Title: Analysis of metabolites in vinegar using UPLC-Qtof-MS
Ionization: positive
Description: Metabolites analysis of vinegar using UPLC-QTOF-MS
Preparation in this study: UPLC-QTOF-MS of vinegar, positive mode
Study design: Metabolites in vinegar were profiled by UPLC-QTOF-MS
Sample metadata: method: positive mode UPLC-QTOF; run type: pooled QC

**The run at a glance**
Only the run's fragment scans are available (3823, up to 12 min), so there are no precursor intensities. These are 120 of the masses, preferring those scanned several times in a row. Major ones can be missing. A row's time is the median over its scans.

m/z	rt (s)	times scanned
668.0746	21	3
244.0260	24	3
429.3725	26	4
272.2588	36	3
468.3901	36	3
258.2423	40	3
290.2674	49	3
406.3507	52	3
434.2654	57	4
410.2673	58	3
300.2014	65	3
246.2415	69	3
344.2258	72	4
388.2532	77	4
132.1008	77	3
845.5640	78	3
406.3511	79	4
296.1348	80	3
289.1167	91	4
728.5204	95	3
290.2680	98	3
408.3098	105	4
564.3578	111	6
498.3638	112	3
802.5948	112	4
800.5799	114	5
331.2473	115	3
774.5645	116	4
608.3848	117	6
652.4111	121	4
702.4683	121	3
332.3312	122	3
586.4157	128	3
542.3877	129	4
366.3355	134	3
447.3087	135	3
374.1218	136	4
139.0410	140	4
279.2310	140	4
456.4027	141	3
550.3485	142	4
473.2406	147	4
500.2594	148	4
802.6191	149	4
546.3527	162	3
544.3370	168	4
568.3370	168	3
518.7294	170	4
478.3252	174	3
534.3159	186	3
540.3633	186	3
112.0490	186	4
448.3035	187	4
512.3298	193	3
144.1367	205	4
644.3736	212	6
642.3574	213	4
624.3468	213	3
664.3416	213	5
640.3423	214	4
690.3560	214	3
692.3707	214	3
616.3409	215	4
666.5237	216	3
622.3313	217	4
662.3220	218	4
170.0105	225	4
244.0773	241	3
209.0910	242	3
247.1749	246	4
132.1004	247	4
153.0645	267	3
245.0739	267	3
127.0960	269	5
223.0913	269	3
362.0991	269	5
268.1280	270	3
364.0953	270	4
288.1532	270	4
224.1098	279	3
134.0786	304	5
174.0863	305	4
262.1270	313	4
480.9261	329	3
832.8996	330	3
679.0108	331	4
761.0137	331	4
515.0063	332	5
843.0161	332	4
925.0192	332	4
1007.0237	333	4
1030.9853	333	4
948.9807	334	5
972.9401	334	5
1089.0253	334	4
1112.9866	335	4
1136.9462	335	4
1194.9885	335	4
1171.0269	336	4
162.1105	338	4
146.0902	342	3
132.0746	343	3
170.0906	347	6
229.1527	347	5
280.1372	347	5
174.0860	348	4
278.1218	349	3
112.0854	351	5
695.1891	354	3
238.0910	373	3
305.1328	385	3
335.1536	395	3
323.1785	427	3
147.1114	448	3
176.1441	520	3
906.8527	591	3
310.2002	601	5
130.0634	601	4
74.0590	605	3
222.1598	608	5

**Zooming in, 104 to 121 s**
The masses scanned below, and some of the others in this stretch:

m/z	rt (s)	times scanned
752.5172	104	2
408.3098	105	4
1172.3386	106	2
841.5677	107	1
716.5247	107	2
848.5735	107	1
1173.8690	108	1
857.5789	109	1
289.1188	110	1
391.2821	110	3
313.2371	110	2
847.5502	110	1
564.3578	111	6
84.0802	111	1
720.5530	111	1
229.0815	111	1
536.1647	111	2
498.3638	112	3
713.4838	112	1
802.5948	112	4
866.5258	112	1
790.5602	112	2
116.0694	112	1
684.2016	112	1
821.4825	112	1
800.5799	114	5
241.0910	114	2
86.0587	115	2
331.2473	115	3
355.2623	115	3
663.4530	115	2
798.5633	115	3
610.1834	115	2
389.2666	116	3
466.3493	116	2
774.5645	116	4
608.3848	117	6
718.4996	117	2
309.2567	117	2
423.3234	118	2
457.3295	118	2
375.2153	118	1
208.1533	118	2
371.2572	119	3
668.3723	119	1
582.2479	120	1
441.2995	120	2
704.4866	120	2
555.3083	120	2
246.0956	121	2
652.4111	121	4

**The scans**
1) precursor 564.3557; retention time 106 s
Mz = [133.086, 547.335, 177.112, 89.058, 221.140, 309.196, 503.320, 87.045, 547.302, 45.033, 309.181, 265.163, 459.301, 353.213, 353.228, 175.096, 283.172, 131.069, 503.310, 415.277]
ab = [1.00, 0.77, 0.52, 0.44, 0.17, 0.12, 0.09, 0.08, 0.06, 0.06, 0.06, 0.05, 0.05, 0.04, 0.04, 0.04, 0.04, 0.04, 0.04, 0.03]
Formula C24H50O13, ion [M+NH4]+. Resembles dodecaethylene glycol (C(COCCOCCOCCOCCOCCOCCOCCOCCOCCO)OCCOCCO) but not peak for peak; possibly an isomer. Class: Organic oxygen compounds / Organooxygen compounds.
Assigned peaks: 547.335: C24H51O13+ (NH3 lost); 265.163: C12H25O6+; 177.112: C8H17O4+; 175.096: C8H15O4+; 133.086: C6H13O3+; 131.069: C6H11O3+; 89.058: C4H9O2+; 87.045: C4H7O2+

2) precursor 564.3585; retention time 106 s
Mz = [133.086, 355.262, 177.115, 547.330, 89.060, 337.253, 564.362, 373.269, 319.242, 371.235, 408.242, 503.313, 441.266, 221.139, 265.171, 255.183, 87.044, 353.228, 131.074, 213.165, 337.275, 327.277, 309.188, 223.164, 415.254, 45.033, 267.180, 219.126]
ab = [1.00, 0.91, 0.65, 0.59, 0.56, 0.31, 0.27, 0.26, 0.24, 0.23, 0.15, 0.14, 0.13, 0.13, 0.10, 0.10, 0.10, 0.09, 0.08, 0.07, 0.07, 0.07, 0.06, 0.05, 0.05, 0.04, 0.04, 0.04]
Best ion formula, uncertain: C24H54NO13+. Class: Organooxygen compounds.
Assigned peaks: 564.362: C24H54NO13+ (precursor); 547.330: C24H51O13+ (NH3 lost); 415.254: C18H39O10+; 337.275: C21H37O3+; 337.253: C17H37O6+; 309.188: C14H29O7+; 133.086: C6H13O3+; 89.060: C4H9O2+; 87.044: C4H7O2+; 45.033: C2H5O+

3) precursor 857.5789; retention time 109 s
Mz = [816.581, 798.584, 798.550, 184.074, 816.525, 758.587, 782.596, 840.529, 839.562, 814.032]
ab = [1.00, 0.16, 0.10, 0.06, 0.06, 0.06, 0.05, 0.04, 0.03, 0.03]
Tentatively the lipid PC 42:9 (C50H82NO8P, [M+H]+). What was isolated is the M+1 isotope of that ion.

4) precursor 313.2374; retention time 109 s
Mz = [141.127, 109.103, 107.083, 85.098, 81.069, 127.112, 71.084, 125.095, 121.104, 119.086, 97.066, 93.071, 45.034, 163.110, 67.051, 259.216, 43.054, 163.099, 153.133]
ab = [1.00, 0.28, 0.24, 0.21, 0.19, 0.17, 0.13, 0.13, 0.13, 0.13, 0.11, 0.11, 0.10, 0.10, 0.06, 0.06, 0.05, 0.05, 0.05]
Ion formula C18H33O4+; adduct and structure open. A better scan would help confirm this.
Assigned peaks: 163.110: C11H15O+; 141.127: C9H17O+; 127.112: C8H15O+; 125.095: C8H13O+; 119.086: C9H11+; 107.083: C8H11+; 93.071: C7H9+; 81.069: C6H9+; 71.084: C5H11+; 45.034: C2H5O+; 43.054: C3H7+

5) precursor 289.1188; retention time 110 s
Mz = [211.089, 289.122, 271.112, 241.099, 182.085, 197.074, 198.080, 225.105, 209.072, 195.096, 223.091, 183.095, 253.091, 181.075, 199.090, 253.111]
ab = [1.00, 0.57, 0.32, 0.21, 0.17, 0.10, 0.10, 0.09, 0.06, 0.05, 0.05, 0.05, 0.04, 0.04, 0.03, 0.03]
Candidate ion formulas, none certain: C12H21N2O4S+ 0.42.

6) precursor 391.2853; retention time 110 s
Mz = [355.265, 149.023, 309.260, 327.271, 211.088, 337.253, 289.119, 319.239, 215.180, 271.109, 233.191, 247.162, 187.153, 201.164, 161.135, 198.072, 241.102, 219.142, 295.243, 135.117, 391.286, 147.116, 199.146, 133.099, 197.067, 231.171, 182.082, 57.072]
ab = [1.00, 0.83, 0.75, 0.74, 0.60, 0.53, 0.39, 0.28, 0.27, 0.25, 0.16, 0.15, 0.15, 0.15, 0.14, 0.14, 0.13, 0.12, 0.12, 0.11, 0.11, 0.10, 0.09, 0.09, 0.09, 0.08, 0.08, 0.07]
Best ion formula, uncertain: C24H39O4+.

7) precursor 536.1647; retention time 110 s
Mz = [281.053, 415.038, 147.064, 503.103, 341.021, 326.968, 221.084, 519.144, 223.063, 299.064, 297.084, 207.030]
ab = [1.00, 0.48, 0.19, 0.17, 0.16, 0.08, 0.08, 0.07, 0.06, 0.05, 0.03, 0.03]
Reads as siloxane background ion.

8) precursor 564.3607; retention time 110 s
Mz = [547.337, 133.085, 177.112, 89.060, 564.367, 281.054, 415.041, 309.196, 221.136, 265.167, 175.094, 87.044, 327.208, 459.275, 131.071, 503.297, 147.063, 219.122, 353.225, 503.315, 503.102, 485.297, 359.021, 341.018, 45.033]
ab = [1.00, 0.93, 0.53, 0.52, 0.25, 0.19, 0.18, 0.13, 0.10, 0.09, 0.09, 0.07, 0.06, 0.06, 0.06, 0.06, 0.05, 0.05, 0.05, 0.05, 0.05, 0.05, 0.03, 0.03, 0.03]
Ion formula C24H54NO13+; adduct and structure open. Class: Organooxygen compounds. A better scan would help confirm this.
Assigned peaks: 503.297: C22H47O12+ (C2H7NO lost); 485.297: C22H45O11+; 459.275: C20H43O11+; 221.136: C10H21O5+; 219.122: C10H19O5+; 177.112: C8H17O4+; 175.094: C8H15O4+; 147.063: C6H11O4+; 133.085: C6H13O3+; 89.060: C4H9O2+; 87.044: C4H7O2+

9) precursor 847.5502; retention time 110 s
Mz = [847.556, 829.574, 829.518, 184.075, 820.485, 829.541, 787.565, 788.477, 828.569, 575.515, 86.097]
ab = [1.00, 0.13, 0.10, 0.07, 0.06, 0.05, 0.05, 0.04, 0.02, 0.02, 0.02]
Neutral losses: H2O to 829.541, C3H9N to 788.477. Small ions: 86.097 C5H12N+.

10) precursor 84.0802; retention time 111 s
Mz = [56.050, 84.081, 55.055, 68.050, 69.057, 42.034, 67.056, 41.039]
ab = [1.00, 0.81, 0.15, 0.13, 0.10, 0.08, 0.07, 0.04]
Ion formula C5H10N+; adduct and structure open.
Assigned peaks: 84.081: C5H10N+ (precursor); 68.050: C4H6N+ (CH4 lost); 56.050: C3H6N+ (C2H4 lost); 55.055: C4H7+ (CH3N lost); 42.034: C2H4N+ (C3H6 lost); 41.039: C3H5+ (C2H5N lost)

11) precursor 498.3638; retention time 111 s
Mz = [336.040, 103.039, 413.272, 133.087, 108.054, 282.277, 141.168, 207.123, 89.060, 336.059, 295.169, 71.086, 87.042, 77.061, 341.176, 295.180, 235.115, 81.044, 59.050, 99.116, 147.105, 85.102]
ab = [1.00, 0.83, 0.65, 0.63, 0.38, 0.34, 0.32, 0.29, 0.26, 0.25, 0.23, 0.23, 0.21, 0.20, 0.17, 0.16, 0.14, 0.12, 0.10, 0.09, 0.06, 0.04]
Small ions: 99.116 C7H15+, 89.060 C4H9O2+, 87.042 C4H7O2+, 77.061 C3H9O2+, 71.086 C5H11+, 59.050 C3H7O+.

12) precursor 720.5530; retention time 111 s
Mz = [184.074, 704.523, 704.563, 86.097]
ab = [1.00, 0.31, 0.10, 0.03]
[M+H]+ of PC 31:0, C39H78NO8P (rule-based lipid annotation). Only the total of carbons and double bonds is known.
Assigned peaks: 704.523: C38H75NO8P+ (CH4 lost)

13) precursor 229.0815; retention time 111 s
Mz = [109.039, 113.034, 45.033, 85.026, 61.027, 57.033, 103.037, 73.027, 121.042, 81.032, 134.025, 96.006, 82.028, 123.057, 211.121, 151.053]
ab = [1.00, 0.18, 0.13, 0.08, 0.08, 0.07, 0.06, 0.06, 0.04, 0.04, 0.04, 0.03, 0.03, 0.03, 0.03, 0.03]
Small ions: 103.037 C4H7O3+, 73.027 C3H5O2+, 61.027 C2H5O2+, 57.033 C3H5O+, 45.033 C2H5O+. Candidate ion formulas, none certain: C7H18O6P+ 0.40. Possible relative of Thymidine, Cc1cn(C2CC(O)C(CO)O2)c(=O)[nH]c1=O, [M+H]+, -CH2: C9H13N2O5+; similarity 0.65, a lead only.

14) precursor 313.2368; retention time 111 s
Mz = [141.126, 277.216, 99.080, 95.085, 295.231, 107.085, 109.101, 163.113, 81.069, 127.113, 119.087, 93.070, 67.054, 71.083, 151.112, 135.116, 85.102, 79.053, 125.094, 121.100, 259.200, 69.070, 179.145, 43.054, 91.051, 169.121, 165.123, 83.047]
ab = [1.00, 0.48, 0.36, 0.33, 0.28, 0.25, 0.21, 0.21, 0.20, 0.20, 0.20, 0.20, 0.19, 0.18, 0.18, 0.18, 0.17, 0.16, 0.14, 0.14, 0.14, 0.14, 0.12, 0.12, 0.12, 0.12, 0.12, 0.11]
Ion formula C18H33O4+; adduct and structure open.
Assigned peaks: 277.216: C18H29O2+ (2 H2O lost); 169.121: C10H17O2+; 151.112: C10H15O+; 141.126: C9H17O+; 135.116: C10H15+; 127.113: C8H15O+; 125.094: C8H13O+; 121.100: C9H13+; 109.101: C8H13+; 107.085: C8H11+; 99.080: C6H11O+; 95.085: C7H11+; 93.070: C7H9+; 85.102: C6H13+; 83.047: C5H7O+; 81.069: C6H9+; 79.053: C6H7+; 71.083: C5H11+; 69.070: C5H9+; 67.054: C5H7+; 43.054: C3H7+

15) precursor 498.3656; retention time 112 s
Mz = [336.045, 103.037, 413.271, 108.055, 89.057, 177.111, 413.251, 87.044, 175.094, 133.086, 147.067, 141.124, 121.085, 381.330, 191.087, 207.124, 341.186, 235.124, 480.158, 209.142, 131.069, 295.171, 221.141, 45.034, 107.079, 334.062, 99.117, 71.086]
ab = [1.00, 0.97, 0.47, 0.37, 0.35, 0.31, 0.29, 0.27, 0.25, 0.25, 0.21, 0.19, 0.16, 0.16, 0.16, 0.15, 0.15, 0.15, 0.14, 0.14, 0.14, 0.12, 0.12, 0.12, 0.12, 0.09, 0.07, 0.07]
Small ions: 107.079 C3H11N2O2+, 103.037 C4H7O3+, 99.117 C7H15+, 89.057 C4H9O2+, 87.044 C4H7O2+, 71.086 C5H11+, 45.034 C2H5O+.

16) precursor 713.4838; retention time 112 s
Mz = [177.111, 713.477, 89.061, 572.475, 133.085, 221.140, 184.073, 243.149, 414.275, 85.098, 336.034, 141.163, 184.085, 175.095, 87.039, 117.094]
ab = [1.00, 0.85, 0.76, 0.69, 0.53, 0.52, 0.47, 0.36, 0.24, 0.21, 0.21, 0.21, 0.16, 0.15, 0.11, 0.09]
Small ions: 141.163 C10H21+, 89.061 C4H9O2+.

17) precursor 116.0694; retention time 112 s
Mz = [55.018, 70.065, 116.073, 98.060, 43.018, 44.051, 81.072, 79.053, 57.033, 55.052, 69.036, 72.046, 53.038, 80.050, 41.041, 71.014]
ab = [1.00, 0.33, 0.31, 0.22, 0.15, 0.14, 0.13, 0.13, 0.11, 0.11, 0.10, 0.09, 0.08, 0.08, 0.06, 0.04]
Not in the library, but it fragments like 5-aminolevulinic acid (NCC(=O)CCC(=O)O) offset by -15.9949 = -O. Ion C5H10NO2+, neutral C5H9NO2. Treat the relationship as a lead only.
Assigned peaks: 98.060: C5H8NO+ (H2O lost); 80.050: C5H6N+ (2 H2O lost); 72.046: C3H6NO+ (C2H4O lost); 70.065: C4H8N+ (CH2O2 lost); 57.033: C3H5O+ (C2H5NO lost); 55.052: C4H7+ (CH3NO2 lost); 55.018: C3H3O+ (C2H7NO lost); 53.038: C4H5+ (CH5NO2 lost); 43.018: C2H3O+ (C3H7NO lost)

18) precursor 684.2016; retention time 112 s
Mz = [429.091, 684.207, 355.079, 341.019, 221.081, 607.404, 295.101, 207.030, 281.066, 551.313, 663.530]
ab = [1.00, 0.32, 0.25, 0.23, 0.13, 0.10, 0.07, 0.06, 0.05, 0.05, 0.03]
Reads as siloxane background ion.

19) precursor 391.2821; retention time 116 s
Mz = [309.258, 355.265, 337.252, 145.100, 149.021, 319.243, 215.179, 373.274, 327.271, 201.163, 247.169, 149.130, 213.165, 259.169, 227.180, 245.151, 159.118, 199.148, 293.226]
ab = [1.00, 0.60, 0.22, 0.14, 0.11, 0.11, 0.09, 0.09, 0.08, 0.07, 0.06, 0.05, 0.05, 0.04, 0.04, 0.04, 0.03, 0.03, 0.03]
Level 2: 12-Ketolithocholic acid | C24H38O4 | [M+H]+ | CC(CCC(=O)O)C1CCC2C3CCC4CC(O)CCC4(C)C3CC(=O)C12C Regioisomers cannot be ruled out by MS2. Class: Steroids and steroid derivatives.
Assigned peaks: 373.274: C24H37O3+ (H2O lost); 355.265: C24H35O2+ (2 H2O lost); 337.252: C24H33O+ (3 H2O lost); 319.243: C24H31+; 309.258: C23H33+; 293.226: C22H29+; 259.169: C17H23O2+; 247.169: C16H23O2+; 245.151: C16H21O2+; 227.180: C17H23+; 215.179: C16H23+; 213.165: C16H21+; 201.163: C15H21+; 199.148: C15H19+; 149.021: C8H5O3+; 145.100: C11H13+

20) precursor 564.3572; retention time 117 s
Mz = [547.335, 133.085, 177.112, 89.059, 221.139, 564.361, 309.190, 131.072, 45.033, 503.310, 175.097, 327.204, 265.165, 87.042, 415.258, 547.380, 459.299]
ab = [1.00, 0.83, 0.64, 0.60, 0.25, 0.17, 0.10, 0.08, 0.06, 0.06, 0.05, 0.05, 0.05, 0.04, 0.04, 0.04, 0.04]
Ion formula C24H54NO13+; adduct and structure open. Class: Organooxygen compounds.
Assigned peaks: 564.361: C24H54NO13+ (precursor); 547.335: C24H51O13+ (NH3 lost); 309.190: C14H29O7+; 177.112: C8H17O4+; 175.097: C8H15O4+; 133.085: C6H13O3+; 89.059: C4H9O2+; 87.042: C4H7O2+; 45.033: C2H5O+

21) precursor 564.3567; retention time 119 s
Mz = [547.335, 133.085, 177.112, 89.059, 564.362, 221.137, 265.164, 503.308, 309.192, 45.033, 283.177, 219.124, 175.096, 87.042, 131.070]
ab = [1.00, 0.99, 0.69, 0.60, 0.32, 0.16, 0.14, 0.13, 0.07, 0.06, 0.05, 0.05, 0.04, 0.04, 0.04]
[M+NH4]+ of C24H50O13. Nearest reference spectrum dodecaethylene glycol, OCCOCCOCCOCCOCCOCCOCCOCCOCCOCCOCCOCCO; the fit is partial, so an isomer is as likely. (Organic oxygen compounds / Organooxygen compounds).
Assigned peaks: 564.362: C24H54NO13+ (precursor); 547.335: C24H51O13+ (NH3 lost); 265.164: C12H25O6+; 221.137: C10H21O5+; 177.112: C8H17O4+; 175.096: C8H15O4+; 133.085: C6H13O3+; 131.070: C6H11O3+; 89.059: C4H9O2+; 87.042: C4H7O2+

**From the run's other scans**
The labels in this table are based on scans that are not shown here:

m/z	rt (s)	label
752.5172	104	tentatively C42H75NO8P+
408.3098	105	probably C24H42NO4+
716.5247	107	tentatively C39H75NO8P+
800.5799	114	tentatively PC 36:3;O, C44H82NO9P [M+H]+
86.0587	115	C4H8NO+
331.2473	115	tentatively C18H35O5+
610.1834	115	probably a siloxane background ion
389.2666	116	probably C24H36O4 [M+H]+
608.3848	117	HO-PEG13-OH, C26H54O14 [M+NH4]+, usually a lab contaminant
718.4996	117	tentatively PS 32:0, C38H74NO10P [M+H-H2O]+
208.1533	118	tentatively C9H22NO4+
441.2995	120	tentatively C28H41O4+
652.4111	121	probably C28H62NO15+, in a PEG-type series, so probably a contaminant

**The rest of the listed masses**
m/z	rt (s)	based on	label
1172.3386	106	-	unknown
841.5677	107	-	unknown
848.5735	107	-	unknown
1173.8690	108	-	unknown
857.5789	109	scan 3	perhaps an isotope peak of C50H83NO8P+
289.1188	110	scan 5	unknown
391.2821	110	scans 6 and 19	putatively 12-Ketolithocholic acid, C24H38O4 [M+H]+
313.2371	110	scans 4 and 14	probably C18H33O4+
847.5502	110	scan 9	unknown
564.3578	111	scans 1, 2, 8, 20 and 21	tentatively dodecaethylene glycol or an isomer, C24H50O13 [M+NH4]+, usually a lab contaminant
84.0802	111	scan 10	C5H10N+
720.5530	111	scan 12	PC 31:0, C39H78NO8P [M+H]+
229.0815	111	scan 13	unknown
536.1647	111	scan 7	probably a siloxane background ion
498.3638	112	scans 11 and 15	unknown
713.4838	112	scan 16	unknown
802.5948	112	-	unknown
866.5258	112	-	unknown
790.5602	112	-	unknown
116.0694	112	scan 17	C5H10NO2+
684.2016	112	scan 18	probably a siloxane background ion
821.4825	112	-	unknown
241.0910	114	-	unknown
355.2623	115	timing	probably [M+H-2H2O]+ of the molecule that gives 391.2821 (putatively 12-Ketolithocholic acid)
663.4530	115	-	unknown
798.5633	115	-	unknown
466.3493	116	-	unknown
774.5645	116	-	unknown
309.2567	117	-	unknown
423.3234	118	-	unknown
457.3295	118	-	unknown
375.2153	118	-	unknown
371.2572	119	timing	probably [M+H-H2O]+ of the molecule that gives 389.2666 (C24H36O4)
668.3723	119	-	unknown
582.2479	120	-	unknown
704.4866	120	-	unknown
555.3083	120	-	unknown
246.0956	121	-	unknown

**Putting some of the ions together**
- At 110 s, 2 masses probably come from one molecule, putatively 12-Ketolithocholic acid (C24H38O4): 391.2821 [M+H]+ and 355.2623 [M+H-2H2O]+.
- At 116 s, 2 masses probably come from one molecule, C24H36O4: 389.2666 [M+H]+ and 371.2572 [M+H-H2O]+.